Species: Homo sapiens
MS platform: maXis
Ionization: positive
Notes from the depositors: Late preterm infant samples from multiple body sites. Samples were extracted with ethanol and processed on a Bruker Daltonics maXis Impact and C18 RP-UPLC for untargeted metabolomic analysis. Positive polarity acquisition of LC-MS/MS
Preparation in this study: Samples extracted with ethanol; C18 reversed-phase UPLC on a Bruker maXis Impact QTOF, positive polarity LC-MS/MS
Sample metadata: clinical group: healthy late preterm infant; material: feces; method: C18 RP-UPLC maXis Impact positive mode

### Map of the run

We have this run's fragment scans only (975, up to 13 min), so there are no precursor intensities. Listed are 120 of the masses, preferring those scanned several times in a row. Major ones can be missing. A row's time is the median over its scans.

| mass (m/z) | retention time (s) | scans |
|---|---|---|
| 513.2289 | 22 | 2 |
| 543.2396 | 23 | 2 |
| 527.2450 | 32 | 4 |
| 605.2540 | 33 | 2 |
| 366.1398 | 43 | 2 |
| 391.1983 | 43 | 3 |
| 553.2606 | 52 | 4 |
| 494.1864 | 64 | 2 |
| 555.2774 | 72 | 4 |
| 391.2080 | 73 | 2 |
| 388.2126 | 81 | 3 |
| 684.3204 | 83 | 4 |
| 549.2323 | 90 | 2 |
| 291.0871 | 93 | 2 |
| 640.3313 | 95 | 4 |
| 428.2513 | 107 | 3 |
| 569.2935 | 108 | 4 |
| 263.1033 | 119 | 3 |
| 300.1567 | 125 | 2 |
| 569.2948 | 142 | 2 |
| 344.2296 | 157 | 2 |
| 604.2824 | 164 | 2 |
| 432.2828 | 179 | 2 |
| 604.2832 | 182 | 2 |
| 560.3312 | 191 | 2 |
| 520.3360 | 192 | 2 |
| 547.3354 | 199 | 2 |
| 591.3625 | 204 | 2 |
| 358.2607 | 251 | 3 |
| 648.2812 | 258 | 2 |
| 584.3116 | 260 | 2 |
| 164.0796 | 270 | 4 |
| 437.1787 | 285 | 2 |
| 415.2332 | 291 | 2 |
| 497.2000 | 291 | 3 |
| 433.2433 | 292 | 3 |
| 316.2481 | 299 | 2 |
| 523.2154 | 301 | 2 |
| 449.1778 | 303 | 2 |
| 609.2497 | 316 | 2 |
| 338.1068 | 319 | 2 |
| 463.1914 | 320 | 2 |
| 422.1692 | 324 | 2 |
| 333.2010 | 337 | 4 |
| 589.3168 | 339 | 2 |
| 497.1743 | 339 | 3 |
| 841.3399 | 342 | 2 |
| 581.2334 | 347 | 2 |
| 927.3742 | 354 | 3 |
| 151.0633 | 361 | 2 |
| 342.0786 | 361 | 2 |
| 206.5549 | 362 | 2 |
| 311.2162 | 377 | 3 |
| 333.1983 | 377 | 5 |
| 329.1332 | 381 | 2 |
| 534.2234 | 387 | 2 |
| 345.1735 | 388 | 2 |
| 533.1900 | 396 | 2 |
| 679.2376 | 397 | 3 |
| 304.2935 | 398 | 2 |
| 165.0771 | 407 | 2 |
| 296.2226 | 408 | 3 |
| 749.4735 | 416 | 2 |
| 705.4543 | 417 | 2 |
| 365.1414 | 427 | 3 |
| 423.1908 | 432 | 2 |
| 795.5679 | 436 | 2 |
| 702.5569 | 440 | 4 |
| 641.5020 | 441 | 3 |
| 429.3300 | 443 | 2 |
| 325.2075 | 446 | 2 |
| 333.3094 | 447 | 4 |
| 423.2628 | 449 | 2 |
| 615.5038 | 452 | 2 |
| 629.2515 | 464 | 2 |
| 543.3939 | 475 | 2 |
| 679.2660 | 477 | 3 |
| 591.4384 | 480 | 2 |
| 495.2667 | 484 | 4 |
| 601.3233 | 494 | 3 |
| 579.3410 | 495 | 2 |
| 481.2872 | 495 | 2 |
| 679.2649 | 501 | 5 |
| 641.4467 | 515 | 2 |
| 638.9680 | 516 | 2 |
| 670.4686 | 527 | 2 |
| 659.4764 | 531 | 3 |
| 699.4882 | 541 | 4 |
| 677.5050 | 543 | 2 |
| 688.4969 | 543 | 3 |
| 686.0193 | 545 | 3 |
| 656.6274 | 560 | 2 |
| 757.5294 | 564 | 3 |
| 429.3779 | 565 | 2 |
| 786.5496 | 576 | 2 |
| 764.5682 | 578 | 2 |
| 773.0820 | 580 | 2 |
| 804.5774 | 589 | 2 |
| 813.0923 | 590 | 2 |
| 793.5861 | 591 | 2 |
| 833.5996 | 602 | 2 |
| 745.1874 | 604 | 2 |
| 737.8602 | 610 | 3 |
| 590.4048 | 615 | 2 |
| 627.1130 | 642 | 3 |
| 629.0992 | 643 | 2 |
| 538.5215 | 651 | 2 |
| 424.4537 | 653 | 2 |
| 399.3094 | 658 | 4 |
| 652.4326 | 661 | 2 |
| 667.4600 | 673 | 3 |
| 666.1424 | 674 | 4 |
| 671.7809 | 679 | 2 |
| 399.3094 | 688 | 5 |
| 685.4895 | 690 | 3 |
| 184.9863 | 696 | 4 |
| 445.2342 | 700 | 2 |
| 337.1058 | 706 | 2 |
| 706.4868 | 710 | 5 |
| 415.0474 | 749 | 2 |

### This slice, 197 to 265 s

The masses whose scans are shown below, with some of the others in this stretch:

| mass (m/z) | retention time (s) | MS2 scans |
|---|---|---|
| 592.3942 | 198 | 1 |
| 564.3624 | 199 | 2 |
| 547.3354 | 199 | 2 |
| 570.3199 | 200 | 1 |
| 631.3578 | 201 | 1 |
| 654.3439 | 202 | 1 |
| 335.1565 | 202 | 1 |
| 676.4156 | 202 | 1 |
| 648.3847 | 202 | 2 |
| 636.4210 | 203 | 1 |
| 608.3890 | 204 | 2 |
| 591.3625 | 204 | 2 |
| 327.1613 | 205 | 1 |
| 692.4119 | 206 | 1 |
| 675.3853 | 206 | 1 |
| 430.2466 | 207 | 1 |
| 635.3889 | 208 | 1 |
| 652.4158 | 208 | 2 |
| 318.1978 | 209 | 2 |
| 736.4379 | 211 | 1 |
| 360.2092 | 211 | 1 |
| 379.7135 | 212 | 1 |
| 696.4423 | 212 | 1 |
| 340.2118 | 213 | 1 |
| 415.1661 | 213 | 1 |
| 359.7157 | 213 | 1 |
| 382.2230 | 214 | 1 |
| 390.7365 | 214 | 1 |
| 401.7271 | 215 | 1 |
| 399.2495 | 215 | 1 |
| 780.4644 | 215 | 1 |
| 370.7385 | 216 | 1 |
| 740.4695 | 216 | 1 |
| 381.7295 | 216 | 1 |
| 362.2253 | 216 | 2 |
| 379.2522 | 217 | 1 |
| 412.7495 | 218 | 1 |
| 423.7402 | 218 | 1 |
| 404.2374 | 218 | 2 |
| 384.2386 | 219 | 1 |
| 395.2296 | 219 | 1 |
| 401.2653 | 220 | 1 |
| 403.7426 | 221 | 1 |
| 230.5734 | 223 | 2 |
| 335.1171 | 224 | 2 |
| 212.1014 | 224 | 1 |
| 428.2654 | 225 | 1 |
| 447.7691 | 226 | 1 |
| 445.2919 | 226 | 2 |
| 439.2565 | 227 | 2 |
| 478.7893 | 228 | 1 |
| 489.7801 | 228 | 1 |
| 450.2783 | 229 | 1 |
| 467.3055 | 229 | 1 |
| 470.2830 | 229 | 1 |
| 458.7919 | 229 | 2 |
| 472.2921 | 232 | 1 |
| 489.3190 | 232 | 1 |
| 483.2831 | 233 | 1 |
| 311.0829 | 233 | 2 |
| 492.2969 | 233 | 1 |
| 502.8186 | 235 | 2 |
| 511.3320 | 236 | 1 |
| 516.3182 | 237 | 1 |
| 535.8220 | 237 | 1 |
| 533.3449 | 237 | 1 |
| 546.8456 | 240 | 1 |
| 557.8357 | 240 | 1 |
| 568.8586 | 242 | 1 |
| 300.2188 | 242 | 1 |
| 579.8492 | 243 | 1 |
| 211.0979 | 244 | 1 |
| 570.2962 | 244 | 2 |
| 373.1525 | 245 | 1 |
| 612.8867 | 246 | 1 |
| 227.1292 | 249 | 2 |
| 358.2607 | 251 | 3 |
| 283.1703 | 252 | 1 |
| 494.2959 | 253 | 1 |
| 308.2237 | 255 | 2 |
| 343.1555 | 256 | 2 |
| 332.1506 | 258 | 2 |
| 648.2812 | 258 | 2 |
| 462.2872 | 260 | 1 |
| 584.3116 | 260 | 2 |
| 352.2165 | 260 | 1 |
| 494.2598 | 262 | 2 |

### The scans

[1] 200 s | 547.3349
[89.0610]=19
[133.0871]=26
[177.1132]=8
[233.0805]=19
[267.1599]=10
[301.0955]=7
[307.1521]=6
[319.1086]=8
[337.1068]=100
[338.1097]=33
Composition C24H51O13+; not identified further. Some main peaks are unassigned, so the spectrum may be mixed.

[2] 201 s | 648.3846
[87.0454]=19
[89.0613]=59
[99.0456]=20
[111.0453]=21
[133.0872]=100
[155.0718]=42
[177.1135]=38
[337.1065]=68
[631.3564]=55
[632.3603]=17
Ion C28H58NO15+, likely [M+NH4]+ of C28H54O15; structure open. (p = 0.73).
Chance of each structure for C28H54O15 [M+NH4]+: O=C(O)CCCCC(=O)OCCOCCOCCOCCOCCOCCOCCOCCOCCOCCOCCO, p=0.04; OCCOCCOCCOCCOCCOCCOC1COC2C(OCCOCCOCCOCCOCCO)COC12 (in silico), p=0.03; O=C(CCCCC(=O)OCCOCCOCCOCCOCCOCCO)OCCOCCOCCOCCOCCO (in silico), p=0.03; other, p=0.90
Peak assignments: 631.3564 C28H55O15+ (NH3 lost); 337.1065 C20H17O5+; 177.1135 C8H17O4+; 155.0718 C8H11O3+; 133.0872 C6H13O3+; 111.0453 C6H7O2+; 99.0456 C5H7O2+; 89.0613 C4H9O2+; 87.0454 C4H7O2+

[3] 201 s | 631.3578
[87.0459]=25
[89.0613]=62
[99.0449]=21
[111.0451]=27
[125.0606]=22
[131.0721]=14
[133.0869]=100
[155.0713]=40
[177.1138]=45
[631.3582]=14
Comes out with scan 2, and the two masses fit one molecule, C28H54O15, as [M+NH4]+ there and [M+H]+ here. That would make the ion C28H55O15+.
Chance of each structure for C28H54O15 [M+H]+: OCCOCCOCCOCCOCCOCCOC1COC2C(OCCOCCOCCOCCOCCO)COC12 (in silico), p=0.05; O=C(O)CCCCC(=O)OCCOCCOCCOCCOCCOCCOCCOCCOCCOCCOCCO, p=0.04; O=C(CCCCC(=O)OCCOCCOCCOCCOCCOCCO)OCCOCCOCCOCCOCCO (in silico), p=0.03; other, p=0.88
Peak assignments: 631.3582 precursor; 177.1138 C8H17O4+; 155.0713 C8H11O3+; 133.0869 C6H13O3+; 131.0721 C6H11O3+; 125.0606 C7H9O2+; 111.0451 C6H7O2+; 99.0449 C5H7O2+; 89.0613 C4H9O2+; 87.0459 C4H7O2+

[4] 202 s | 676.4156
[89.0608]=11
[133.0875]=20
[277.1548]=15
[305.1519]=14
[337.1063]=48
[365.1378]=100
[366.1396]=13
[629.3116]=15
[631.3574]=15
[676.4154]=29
Tentative composition C30H62NO15+. This spectrum alone may not be enough to confirm it. (p = 0.53).
Peak assignments: 676.4154 precursor; 631.3574 C28H55O15+ (C2H7N lost); 337.1063 C20H17O5+; 133.0875 C6H13O3+; 89.0608 C4H9O2+

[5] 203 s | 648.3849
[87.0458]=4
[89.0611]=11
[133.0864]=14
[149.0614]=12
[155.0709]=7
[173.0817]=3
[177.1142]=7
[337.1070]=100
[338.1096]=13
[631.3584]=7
Ion C28H58NO15+, likely [M+NH4]+ of C28H54O15; structure open. (p = 0.73).
Chance of each structure for C28H54O15 [M+NH4]+: O=C(O)CCCCC(=O)OCCOCCOCCOCCOCCOCCOCCOCCOCCOCCOCCO, p=0.04; OCCOCCOCCOCCOCCOCCOC1COC2C(OCCOCCOCCOCCOCCO)COC12 (in silico), p=0.03; O=C(CCCCC(=O)OCCOCCOCCOCCOCCOCCO)OCCOCCOCCOCCOCCO (in silico), p=0.03; other, p=0.90
Peak assignments: 631.3584 C28H55O15+ (NH3 lost); 337.1070 C20H17O5+; 177.1142 C8H17O4+; 155.0709 C8H11O3+; 149.0614 C9H9O2+; 133.0864 C6H13O3+; 89.0611 C4H9O2+

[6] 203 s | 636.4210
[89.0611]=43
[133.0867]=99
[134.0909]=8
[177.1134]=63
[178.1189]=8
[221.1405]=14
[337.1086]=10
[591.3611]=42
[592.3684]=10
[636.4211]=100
Ion C28H62NO14+, likely [M+NH4]+ of C28H58O14; structure open. (p = 0.73).
Chance of each structure for C28H58O14 [M+NH4]+: CCOCCOCCOCCOCCOCCOCCOCCOCCOCCOCCOCCOCCOCCO, p=0.44; other, p=0.56
Peak assignments: 636.4211 precursor; 591.3611 C26H55O14+ (C2H7N lost); 221.1405 C10H21O5+; 177.1134 C8H17O4+; 133.0867 C6H13O3+; 89.0611 C4H9O2+

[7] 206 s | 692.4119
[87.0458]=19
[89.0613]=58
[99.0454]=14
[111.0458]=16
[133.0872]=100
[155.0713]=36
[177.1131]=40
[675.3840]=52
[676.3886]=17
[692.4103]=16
Ion C30H62NO16+, likely [M+NH4]+ of C30H58O16; structure open. A better scan would help confirm this. (p = 0.86).
Chance of each structure for C30H58O16 [M+NH4]+: OCCOCCOCCOCCOCCOCCOC1COC2C(OCCOCCOCCOCCOCCOCCO)COC12 (in silico), p=0.07; O=C(O)CCCCC(=O)OCCOCCOCCOCCOCCOCCOCCOCCOCCOCCOCCOCCO, p=0.03; O=C(CCCCC(=O)OCCOCCOCCOCCOCCOCCO)OCCOCCOCCOCCOCCOCCO (in silico), p=0.03; other, p=0.87
Peak assignments: 692.4103 precursor; 675.3840 C30H59O16+ (NH3 lost); 177.1131 C8H17O4+; 155.0713 C8H11O3+; 133.0872 C6H13O3+; 111.0458 C6H7O2+; 99.0454 C5H7O2+; 89.0613 C4H9O2+; 87.0458 C4H7O2+

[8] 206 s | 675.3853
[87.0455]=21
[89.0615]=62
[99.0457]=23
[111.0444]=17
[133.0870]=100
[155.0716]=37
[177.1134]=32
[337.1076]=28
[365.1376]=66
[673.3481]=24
Elutes with scan 7, and together they fit one molecule, C30H58O16, as [M+NH4]+ there and [M+H]+ here. Going by this scan only: By mass alone: 99.0457 C5H7O2+, 89.0615 C4H9O2+, 87.0455 C4H7O2+. Commonly read as 89.0615 (polyethylene glycol unit), though other structures fit. Formula: undetermined. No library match.

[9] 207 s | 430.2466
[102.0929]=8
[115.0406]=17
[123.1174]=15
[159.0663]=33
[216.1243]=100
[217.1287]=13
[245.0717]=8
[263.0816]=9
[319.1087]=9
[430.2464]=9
[M+H]+ of C21H35NO8, probably COC(=O)CCC(=O)OCCN1C(C)(C)CC(OC(=O)CCC(=O)OC)CC1(C)C. (p = 0.77). Class: Carboxylic acids and derivatives.
Chance of each structure for C21H35NO8 [M+H]+: COC(=O)CCC(=O)OCCN1C(C)(C)CC(OC(=O)CCC(=O)OC)CC1(C)C, p=0.77; other, p=0.23
Peak assignments: 430.2464 precursor; 216.1243 C10H18NO4+; 159.0663 C7H11O4+; 123.1174 C9H15+; 115.0406 C5H7O3+; 102.0929 C5H12NO+

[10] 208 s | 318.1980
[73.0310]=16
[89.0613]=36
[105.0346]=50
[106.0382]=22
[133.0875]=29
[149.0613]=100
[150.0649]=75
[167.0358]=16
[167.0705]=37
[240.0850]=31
By mass alone: 89.0613 C4H9O2+. Commonly read as 89.0613 (polyethylene glycol unit), though other structures fit. Formula: undetermined. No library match.

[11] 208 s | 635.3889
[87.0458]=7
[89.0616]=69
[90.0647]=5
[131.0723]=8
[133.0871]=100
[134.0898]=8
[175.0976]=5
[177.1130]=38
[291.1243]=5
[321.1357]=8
[M+H]+ of C28H58O15, probably HO-PEG14-OH, OCCOCCOCCOCCOCCOCCOCCOCCOCCOCCOCCOCCOCCOCCO. (p = 0.80). Class: Organooxygen compounds.
Chance of each structure for C28H58O15 [M+H]+: HO-PEG14-OH, OCCOCCOCCOCCOCCOCCOCCOCCOCCOCCOCCOCCOCCOCCO, p=0.80; other, p=0.20
Peak assignments: 321.1357 C17H21O6+; 291.1243 C16H19O5+; 177.1130 C8H17O4+; 175.0976 C8H15O4+; 133.0871 C6H13O3+; 131.0723 C6H11O3+; 89.0616 C4H9O2+; 87.0458 C4H7O2+

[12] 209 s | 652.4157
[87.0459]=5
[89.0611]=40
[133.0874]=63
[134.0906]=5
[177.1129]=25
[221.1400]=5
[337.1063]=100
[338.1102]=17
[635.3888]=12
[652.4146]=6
Appears at about the same time as scan 11, and the two masses fit one molecule, C28H58O15, as [M+H]+ there and [M+NH4]+ here. So this ion is probably C28H62NO15+.
Peak assignments: 652.4146 precursor; 635.3888 C28H59O15+ (NH3 lost); 221.1400 C10H21O5+; 177.1129 C8H17O4+; 133.0874 C6H13O3+; 89.0611 C4H9O2+; 87.0459 C4H7O2+

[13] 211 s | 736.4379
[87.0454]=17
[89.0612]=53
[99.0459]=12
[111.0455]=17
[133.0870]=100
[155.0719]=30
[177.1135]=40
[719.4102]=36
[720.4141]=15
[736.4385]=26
Tentative composition C32H66NO17+. (p = 0.56).
Peak assignments: 736.4385 precursor; 719.4102 C32H63O17+ (NH3 lost); 177.1135 C8H17O4+; 155.0719 C8H11O3+; 133.0870 C6H13O3+; 111.0455 C6H7O2+; 99.0459 C5H7O2+; 89.0612 C4H9O2+; 87.0454 C4H7O2+

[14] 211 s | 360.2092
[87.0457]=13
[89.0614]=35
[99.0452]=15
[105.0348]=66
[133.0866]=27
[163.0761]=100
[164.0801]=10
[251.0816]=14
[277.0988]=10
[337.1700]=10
By mass alone: 89.0614 C4H9O2+, 87.0457 C4H7O2+. Commonly read as 89.0614 (polyethylene glycol unit), though other structures fit. Formula: undetermined. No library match.

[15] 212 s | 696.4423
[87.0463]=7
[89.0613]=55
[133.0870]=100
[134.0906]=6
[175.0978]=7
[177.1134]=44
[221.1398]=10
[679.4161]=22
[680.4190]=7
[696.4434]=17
[M+NH4]+ of C30H62O16, probably HO-PEG15-OH, OCCOCCOCCOCCOCCOCCOCCOCCOCCOCCOCCOCCOCCOCCOCCO. (p = 0.76). Class: Organooxygen compounds.
Chance of each structure for C30H62O16 [M+NH4]+: HO-PEG15-OH, OCCOCCOCCOCCOCCOCCOCCOCCOCCOCCOCCOCCOCCOCCOCCO, p=0.76; other, p=0.24
Peak assignments: 696.4434 precursor; 679.4161 C30H63O16+ (NH3 lost); 221.1398 C10H21O5+; 177.1134 C8H17O4+; 175.0978 C8H15O4+; 133.0870 C6H13O3+; 89.0613 C4H9O2+

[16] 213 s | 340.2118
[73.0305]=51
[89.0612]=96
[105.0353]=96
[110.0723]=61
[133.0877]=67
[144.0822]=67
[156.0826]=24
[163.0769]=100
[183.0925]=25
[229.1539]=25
By mass alone: 144.0822 C10H10N+, 89.0612 C4H9O2+. Commonly read as 89.0612 (polyethylene glycol unit), though other structures fit. Formula: undetermined. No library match.

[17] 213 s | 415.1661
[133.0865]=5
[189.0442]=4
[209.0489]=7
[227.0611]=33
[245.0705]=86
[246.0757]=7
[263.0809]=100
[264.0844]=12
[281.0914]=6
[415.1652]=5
Tentative composition C19H27O10+. May be an in-source fragment. Some main peaks are unassigned, so the spectrum may be mixed.

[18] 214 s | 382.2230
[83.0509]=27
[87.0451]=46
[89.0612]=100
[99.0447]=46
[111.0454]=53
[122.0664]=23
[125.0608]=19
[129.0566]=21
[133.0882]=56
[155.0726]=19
Tentative formulas, best first: C20H32NO6+, score 0.55. Under C20H32NO6+: fragments: 155.0726 C8H11O3+, 133.0882 C6H13O3+, 129.0566 C6H9O3+, 125.0608 C7H9O2+, 111.0454 C6H7O2+, 99.0447 C5H7O2+, 89.0612 C4H9O2+, 87.0451 C4H7O2+, 83.0509 C5H7O+. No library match.

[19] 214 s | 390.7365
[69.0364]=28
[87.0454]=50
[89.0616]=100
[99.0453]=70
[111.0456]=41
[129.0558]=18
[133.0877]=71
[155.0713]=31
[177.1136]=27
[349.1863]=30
By mass alone: 89.0616 C4H9O2+, 87.0454 C4H7O2+. Commonly read as 89.0616 (polyethylene glycol unit), though other structures fit. Formula: undetermined. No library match.

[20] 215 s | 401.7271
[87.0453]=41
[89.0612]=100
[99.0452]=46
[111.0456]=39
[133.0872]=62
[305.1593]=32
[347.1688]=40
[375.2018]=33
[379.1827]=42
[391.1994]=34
By mass alone: 89.0612 C4H9O2+, 87.0453 C4H7O2+. Commonly read as 89.0612 (polyethylene glycol unit), though other structures fit. Formula: undetermined. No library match.

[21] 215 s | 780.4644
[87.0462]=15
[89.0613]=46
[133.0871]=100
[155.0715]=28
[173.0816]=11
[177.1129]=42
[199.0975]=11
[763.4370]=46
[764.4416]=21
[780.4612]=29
Mass differences fit NH3 to 763.4370. By mass alone: 89.0613 C4H9O2+. Commonly read as 89.0613 (polyethylene glycol unit), though other structures fit. Formula: undetermined. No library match.

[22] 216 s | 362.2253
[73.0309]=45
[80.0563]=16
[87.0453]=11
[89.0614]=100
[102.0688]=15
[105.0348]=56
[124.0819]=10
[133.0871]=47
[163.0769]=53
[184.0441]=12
By mass alone: 89.0614 C4H9O2+, 87.0453 C4H7O2+. Commonly read as 89.0614 (polyethylene glycol unit), though other structures fit. Formula: undetermined. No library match.

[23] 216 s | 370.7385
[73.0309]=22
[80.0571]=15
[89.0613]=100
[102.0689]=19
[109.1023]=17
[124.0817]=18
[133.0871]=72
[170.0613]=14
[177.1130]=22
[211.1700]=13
By mass alone: 109.1023 C8H13+, 89.0613 C4H9O2+. Commonly read as 89.0613 (polyethylene glycol unit), though other structures fit. Formula: undetermined. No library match.

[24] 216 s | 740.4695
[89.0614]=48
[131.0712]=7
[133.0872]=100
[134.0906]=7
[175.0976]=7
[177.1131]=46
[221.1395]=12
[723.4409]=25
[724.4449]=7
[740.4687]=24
[M+NH4]+ of C32H66O17; best candidate, uncertain: HO-PEG16-OH, OCCOCCOCCOCCOCCOCCOCCOCCOCCOCCOCCOCCOCCOCCOCCOCCO. (p = 0.69). Class: Organooxygen compounds.
Chance of each structure for C32H66O17 [M+NH4]+: HO-PEG16-OH, OCCOCCOCCOCCOCCOCCOCCOCCOCCOCCOCCOCCOCCOCCOCCOCCO, p=0.69; other, p=0.31
Peak assignments: 740.4687 precursor; 723.4409 C32H67O17+ (NH3 lost); 221.1395 C10H21O5+; 177.1131 C8H17O4+; 175.0976 C8H15O4+; 133.0872 C6H13O3+; 131.0712 C6H11O3+; 89.0614 C4H9O2+

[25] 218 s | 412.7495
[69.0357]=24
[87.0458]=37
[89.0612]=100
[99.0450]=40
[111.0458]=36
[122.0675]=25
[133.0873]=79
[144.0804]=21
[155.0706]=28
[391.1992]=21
By mass alone: 111.0458 C6H7O2+, 89.0612 C4H9O2+, 87.0458 C4H7O2+. Commonly read as 89.0612 (polyethylene glycol unit), though other structures fit. Formula: undetermined. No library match.

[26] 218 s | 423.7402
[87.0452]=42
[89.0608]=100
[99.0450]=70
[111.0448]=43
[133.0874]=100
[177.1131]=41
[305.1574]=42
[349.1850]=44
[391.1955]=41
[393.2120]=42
By mass alone: 89.0608 C4H9O2+, 87.0452 C4H7O2+. Commonly read as 89.0608 (polyethylene glycol unit), though other structures fit. Formula: undetermined. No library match.

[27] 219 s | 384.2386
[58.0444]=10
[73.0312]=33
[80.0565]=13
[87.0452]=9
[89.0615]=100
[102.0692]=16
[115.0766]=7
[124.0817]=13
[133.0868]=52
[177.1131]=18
By mass alone: 89.0615 C4H9O2+, 87.0452 C4H7O2+. Commonly read as 89.0615 (polyethylene glycol unit), though other structures fit. Formula: undetermined. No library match.

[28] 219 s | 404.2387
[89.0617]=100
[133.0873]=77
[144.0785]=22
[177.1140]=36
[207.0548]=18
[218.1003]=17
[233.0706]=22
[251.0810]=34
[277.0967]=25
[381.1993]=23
By mass alone: 89.0617 C4H9O2+. Commonly read as 89.0617 (polyethylene glycol unit), though other structures fit. Formula: undetermined. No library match.

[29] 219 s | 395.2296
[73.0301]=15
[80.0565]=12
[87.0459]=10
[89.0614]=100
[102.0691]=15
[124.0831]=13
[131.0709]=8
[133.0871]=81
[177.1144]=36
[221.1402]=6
Probably not a sample metabolite as such: magnesium adduct ion, MgC18H33N3O5+. (p = 0.52)

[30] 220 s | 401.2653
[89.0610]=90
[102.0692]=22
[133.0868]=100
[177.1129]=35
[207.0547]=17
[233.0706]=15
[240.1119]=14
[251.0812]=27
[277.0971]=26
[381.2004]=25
By mass alone: 89.0610 C4H9O2+. Commonly read as 89.0610 (polyethylene glycol unit), though other structures fit. Formula: undetermined. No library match.

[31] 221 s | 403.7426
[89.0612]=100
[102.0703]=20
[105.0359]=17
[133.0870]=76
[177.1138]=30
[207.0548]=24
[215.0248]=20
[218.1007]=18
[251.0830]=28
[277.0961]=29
By mass alone: 89.0612 C4H9O2+. Commonly read as 89.0612 (polyethylene glycol unit), though other structures fit. Formula: undetermined. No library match.

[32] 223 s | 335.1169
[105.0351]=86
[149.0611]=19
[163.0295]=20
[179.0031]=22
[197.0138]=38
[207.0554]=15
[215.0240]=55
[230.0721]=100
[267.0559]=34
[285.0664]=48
Reads as metal adduct ion. (p = 0.66)

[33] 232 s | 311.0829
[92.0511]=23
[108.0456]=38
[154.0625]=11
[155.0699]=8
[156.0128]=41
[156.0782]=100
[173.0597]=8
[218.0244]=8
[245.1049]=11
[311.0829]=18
[M+H]+ of C12H14N4O4S, probably Sulfadimethoxine, COc1cc(NS(=O)(=O)c2ccc(N)cc2)nc(OC)n1. (p = 0.79). Class: Benzene and substituted derivatives.
Chance of each structure for C12H14N4O4S [M+H]+: Sulfadimethoxine, COc1cc(NS(=O)(=O)c2ccc(N)cc2)nc(OC)n1, p=0.79; sulphamoprine, COc1cc(OC)nc(NS(=O)(=O)c2ccc(N)cc2)n1, p=0.09; Sulfadoxine, COc1ncnc(NS(=O)(=O)c2ccc(N)cc2)c1OC, p=0.05; other, p=0.07
Peak assignments: 311.0829 precursor; 245.1049 C12H13N4O2+ (H2O2S lost); 218.0244 C6H8N3O4S+ (C6H7N lost); 156.0782 C6H10N3O2+; 156.0128 C6H6NO2S+; 154.0625 C6H8N3O2+; 108.0456 C6H6NO+; 92.0511 C6H6N+

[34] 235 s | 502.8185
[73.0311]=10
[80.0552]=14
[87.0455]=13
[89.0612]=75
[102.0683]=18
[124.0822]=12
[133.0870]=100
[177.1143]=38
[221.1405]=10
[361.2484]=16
By mass alone: 89.0612 C4H9O2+, 87.0455 C4H7O2+. Commonly read as 89.0612 (polyethylene glycol unit), though other structures fit. Formula: undetermined. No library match.

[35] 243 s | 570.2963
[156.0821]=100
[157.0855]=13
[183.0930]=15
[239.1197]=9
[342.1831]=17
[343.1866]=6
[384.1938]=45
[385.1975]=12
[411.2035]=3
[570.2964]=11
Tentative composition C29H40N5O7+. (p = 0.60). Class: Carboxylic acids and derivatives.
Peak assignments: 570.2964 precursor; 384.1938 C21H26N3O4+; 342.1831 C19H24N3O3+; 239.1197 C15H15N2O+; 183.0930 C12H11N2+; 156.0821 C11H10N+

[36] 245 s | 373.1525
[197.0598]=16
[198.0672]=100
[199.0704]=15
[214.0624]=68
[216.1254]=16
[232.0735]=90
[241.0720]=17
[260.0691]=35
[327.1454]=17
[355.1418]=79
Composition C18H21N4O5+; not identified further. (p = 0.98). Class: Carboxylic acids and derivatives.
Peak assignments: 355.1418 C18H19N4O4+ (H2O lost); 327.1454 C17H19N4O3+ (CH2O2 lost); 260.0691 C12H10N3O4+; 241.0720 C12H9N4O2+; 232.0735 C11H10N3O3+; 214.0624 C11H8N3O2+; 198.0672 C11H8N3O+; 197.0598 C13H9O2+

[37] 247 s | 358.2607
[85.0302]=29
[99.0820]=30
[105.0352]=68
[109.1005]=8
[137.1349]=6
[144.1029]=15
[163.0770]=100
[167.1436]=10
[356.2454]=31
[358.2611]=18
Ion C19H36NO5+, likely [M+H]+ of C19H35NO5; structure open. A better scan would help confirm this. (p = 0.74).
Peak assignments: 358.2611 precursor; 167.1436 C11H19O+; 163.0770 C10H11O2+; 144.1029 C7H14NO2+; 109.1005 C8H13+; 105.0352 C7H5O+; 99.0820 C6H11O+; 85.0302 C4H5O2+

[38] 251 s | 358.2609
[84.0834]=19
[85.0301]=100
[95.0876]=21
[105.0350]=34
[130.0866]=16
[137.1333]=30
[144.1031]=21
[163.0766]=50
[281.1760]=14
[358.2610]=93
[M+H]+ of CAR 12:1;O, C19H35NO5 (rule-based lipid annotation). Only the carbons, unsaturation and extra oxygens of the chain are known.
Peak assignments: 358.2610 precursor; 281.1760 C16H25O4+; 163.0766 C10H11O2+; 144.1031 C7H14NO2+; 137.1333 C10H17+; 130.0866 C6H12NO2+; 105.0350 C7H5O+; 85.0301 C4H5O2+

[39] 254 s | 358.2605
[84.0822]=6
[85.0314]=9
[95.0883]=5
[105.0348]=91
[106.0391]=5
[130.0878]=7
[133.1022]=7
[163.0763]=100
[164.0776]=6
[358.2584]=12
Composition C19H36NO5+; not identified further. A better scan would help confirm this. (p = 0.97).
Peak assignments: 358.2584 precursor; 163.0763 C10H11O2+; 133.1022 C10H13+; 130.0878 C6H12NO2+; 105.0348 C7H5O+; 84.0822 C5H10N+

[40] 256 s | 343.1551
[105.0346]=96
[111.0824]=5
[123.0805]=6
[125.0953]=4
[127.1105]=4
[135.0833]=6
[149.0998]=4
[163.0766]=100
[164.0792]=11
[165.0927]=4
Ion C20H23O5+, likely [M+H]+ of C20H22O5; structure open. (p = 0.80).
Peak assignments: 165.0927 C10H13O2+; 163.0766 C10H11O2+; 125.0953 C8H13O+; 123.0805 C8H11O+; 111.0824 C7H11O+; 105.0346 C7H5O+

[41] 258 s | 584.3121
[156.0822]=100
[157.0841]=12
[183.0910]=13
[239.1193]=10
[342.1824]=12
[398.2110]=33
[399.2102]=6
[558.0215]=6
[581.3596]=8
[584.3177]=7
[M+K]+ of C30H47N3O6; a weak lead is His-CA, CC(CCC(=O)NC(Cc1cnc[nH]1)C(=O)O)C1CCC2C3C(O)CC4CC(O)CCC4(C)C3CC(O)C12C or something close to it. This ion alone may not settle the call. (p = 0.55).
Peak assignments: 584.3177 precursor; 399.2102 C21H32KN2O3+; 156.0822 C11H10N+

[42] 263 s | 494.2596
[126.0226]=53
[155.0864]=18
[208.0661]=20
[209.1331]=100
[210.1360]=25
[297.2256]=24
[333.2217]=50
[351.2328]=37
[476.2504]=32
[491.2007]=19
Composition C26H40NO6S+; not identified further. (p = 0.97). Class: Steroids and steroid derivatives.
Chance of each structure: CC(CCC(=O)NCCS(=O)(=O)O)C1CCC2C3C(O)CC4=CC(=O)CCC4(C)C3CC(O)C12C as [M+H-H2O]+ (in silico), p=0.12; CC(CCC(=O)NCCS(=O)(=O)O)C1CCC2C3C=CC4=CC(=O)CCC4(C)C3CC(O)C12C as [M+H]+ (in silico), p=0.09; other, p=0.79
Peak assignments: 476.2504 C26H38NO5S+ (H2O lost); 351.2328 C24H31O2+; 333.2217 C24H29O+; 209.1331 C16H17+; 208.0661 C7H14NO4S+; 155.0864 C12H11+; 126.0226 C2H8NO3S+

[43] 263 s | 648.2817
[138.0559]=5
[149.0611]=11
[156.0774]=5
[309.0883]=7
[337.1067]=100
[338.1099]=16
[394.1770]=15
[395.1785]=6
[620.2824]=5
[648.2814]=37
Tentative formulas, best first: C36H42NO10+, score 0.19. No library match.

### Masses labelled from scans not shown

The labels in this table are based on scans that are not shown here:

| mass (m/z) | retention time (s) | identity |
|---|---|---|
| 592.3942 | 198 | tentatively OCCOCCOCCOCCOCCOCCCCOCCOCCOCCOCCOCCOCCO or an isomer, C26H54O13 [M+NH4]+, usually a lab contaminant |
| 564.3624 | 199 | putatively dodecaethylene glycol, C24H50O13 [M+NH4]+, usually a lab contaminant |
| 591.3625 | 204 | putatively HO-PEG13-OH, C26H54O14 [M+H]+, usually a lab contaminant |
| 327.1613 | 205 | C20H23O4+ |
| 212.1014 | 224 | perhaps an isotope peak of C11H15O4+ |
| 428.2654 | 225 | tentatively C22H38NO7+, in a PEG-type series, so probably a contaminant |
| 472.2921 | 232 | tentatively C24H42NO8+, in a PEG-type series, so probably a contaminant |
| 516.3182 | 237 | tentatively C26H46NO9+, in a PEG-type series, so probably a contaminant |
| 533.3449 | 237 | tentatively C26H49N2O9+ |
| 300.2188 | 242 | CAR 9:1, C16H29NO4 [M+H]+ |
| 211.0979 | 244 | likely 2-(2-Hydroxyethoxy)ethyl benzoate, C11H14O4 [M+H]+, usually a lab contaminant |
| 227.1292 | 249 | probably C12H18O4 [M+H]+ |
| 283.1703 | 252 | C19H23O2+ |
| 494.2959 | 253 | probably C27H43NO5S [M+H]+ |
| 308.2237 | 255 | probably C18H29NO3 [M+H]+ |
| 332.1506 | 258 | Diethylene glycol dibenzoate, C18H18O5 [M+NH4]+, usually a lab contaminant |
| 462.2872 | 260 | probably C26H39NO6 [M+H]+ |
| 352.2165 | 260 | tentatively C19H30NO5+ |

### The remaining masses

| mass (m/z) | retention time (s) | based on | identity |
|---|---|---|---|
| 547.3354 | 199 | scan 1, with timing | probably [M+H]+ of the molecule that gives 564.3624 (putatively dodecaethylene glycol), usually a lab contaminant |
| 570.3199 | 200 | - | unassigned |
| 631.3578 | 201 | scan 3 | probably C28H54O15 [M+H]+ |
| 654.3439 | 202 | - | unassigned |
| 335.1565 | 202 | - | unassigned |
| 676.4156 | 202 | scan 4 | tentatively C30H62NO15+ |
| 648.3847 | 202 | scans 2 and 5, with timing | probably [M+NH4]+ of the molecule that gives 631.3578 (C28H54O15) |
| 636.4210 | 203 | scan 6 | probably C28H58O14 [M+NH4]+ |
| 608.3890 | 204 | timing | probably [M+NH4]+ of the molecule that gives 591.3625 (putatively HO-PEG13-OH), usually a lab contaminant |
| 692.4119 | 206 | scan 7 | probably C30H58O16 [M+NH4]+ |
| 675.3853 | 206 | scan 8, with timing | probably [M+H]+ of the molecule that gives 692.4119 (C30H58O16) |
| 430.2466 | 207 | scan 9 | likely COC(=O)CCC(=O)OCCN1C(C)(C)CC(OC(=O)CCC(=O)OC)CC1(C)C, C21H35NO8 [M+H]+, usually a lab contaminant |
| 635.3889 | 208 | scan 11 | likely HO-PEG14-OH, C28H58O15 [M+H]+, usually a lab contaminant |
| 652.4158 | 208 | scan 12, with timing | probably [M+NH4]+ of the molecule that gives 635.3889 (likely HO-PEG14-OH), usually a lab contaminant |
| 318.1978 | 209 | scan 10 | unassigned |
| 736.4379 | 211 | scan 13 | tentatively C32H66NO17+ |
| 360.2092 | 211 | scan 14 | unassigned |
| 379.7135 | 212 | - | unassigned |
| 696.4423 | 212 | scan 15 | likely HO-PEG15-OH, C30H62O16 [M+NH4]+, usually a lab contaminant |
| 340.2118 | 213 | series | likely an ethoxylated polymer, one of a series with steps of C2H4O |
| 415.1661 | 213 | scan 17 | tentatively C19H27O10+ (the spectrum may be mixed) |
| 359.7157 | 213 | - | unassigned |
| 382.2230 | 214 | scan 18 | unassigned |
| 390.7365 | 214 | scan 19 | unassigned |
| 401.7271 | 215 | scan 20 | unassigned |
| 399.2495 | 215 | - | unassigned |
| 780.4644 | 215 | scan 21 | unassigned |
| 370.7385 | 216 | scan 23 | unassigned |
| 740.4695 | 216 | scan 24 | tentatively HO-PEG16-OH, C32H66O17 [M+NH4]+, usually a lab contaminant |
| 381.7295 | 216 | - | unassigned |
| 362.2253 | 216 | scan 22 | unassigned |
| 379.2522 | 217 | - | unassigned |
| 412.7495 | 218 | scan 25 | unassigned |
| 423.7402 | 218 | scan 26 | unassigned |
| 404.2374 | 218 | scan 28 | unassigned |
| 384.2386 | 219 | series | likely an ethoxylated polymer, one of a series with steps of C2H4O |
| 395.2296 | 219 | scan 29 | probably a magnesium adduct ion |
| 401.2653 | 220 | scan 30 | unassigned |
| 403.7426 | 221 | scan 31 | unassigned |
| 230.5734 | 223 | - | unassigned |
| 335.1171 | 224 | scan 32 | probably a metal adduct ion |
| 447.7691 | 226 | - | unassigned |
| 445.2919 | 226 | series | likely an ethoxylated polymer, one of a series with steps of C2H4O |
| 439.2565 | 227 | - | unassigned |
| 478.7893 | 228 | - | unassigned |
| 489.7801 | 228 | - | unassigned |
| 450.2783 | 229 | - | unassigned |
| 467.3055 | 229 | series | likely an ethoxylated polymer, one of a series with steps of C2H4O |
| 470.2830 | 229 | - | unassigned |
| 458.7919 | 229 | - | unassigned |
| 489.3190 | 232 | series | likely an ethoxylated polymer, one of a series with steps of C2H4O |
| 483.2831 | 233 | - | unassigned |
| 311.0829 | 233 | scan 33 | likely Sulfadimethoxine, C12H14N4O4S [M+H]+, often an added standard |
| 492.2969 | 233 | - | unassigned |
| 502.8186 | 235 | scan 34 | unassigned |
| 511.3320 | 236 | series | likely an ethoxylated polymer, one of a series with steps of C2H4O |
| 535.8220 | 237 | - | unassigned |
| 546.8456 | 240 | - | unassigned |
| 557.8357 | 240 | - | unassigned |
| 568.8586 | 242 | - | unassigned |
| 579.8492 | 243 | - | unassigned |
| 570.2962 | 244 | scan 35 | tentatively C29H40N5O7+ |
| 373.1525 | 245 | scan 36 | C18H21N4O5+ |
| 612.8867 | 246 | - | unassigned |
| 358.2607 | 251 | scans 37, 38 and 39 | CAR 12:1;O, C19H35NO5 [M+H]+ |
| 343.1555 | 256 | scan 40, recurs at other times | probably C20H22O5 [M+H]+ (perhaps background, or a peak's tail) |
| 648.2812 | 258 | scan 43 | unassigned |
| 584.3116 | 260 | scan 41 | tentatively His-CA or an isomer, C30H47N3O6 [M+K]+ |
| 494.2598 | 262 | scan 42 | C26H40NO6S+ |

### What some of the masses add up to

- At 199 s, 2 masses probably come from one molecule, putatively dodecaethylene glycol (C24H50O13), usually a lab contaminant: 564.3624 [M+NH4]+ and 547.3354 [M+H]+.
- At 201 s, 2 masses probably come from one molecule, C28H54O15: 631.3578 [M+H]+ and 648.3847 [M+NH4]+.
- At 204 s, 2 masses probably come from one molecule, putatively HO-PEG13-OH (C26H54O14), usually a lab contaminant: 591.3625 [M+H]+ and 608.3890 [M+NH4]+.
- At 206 s, 2 masses probably come from one molecule, C30H58O16: 692.4119 [M+NH4]+ and 675.3853 [M+H]+.
- At 208 s, 2 masses probably come from one molecule, likely HO-PEG14-OH (C28H58O15), usually a lab contaminant: 635.3889 [M+H]+ and 652.4158 [M+NH4]+.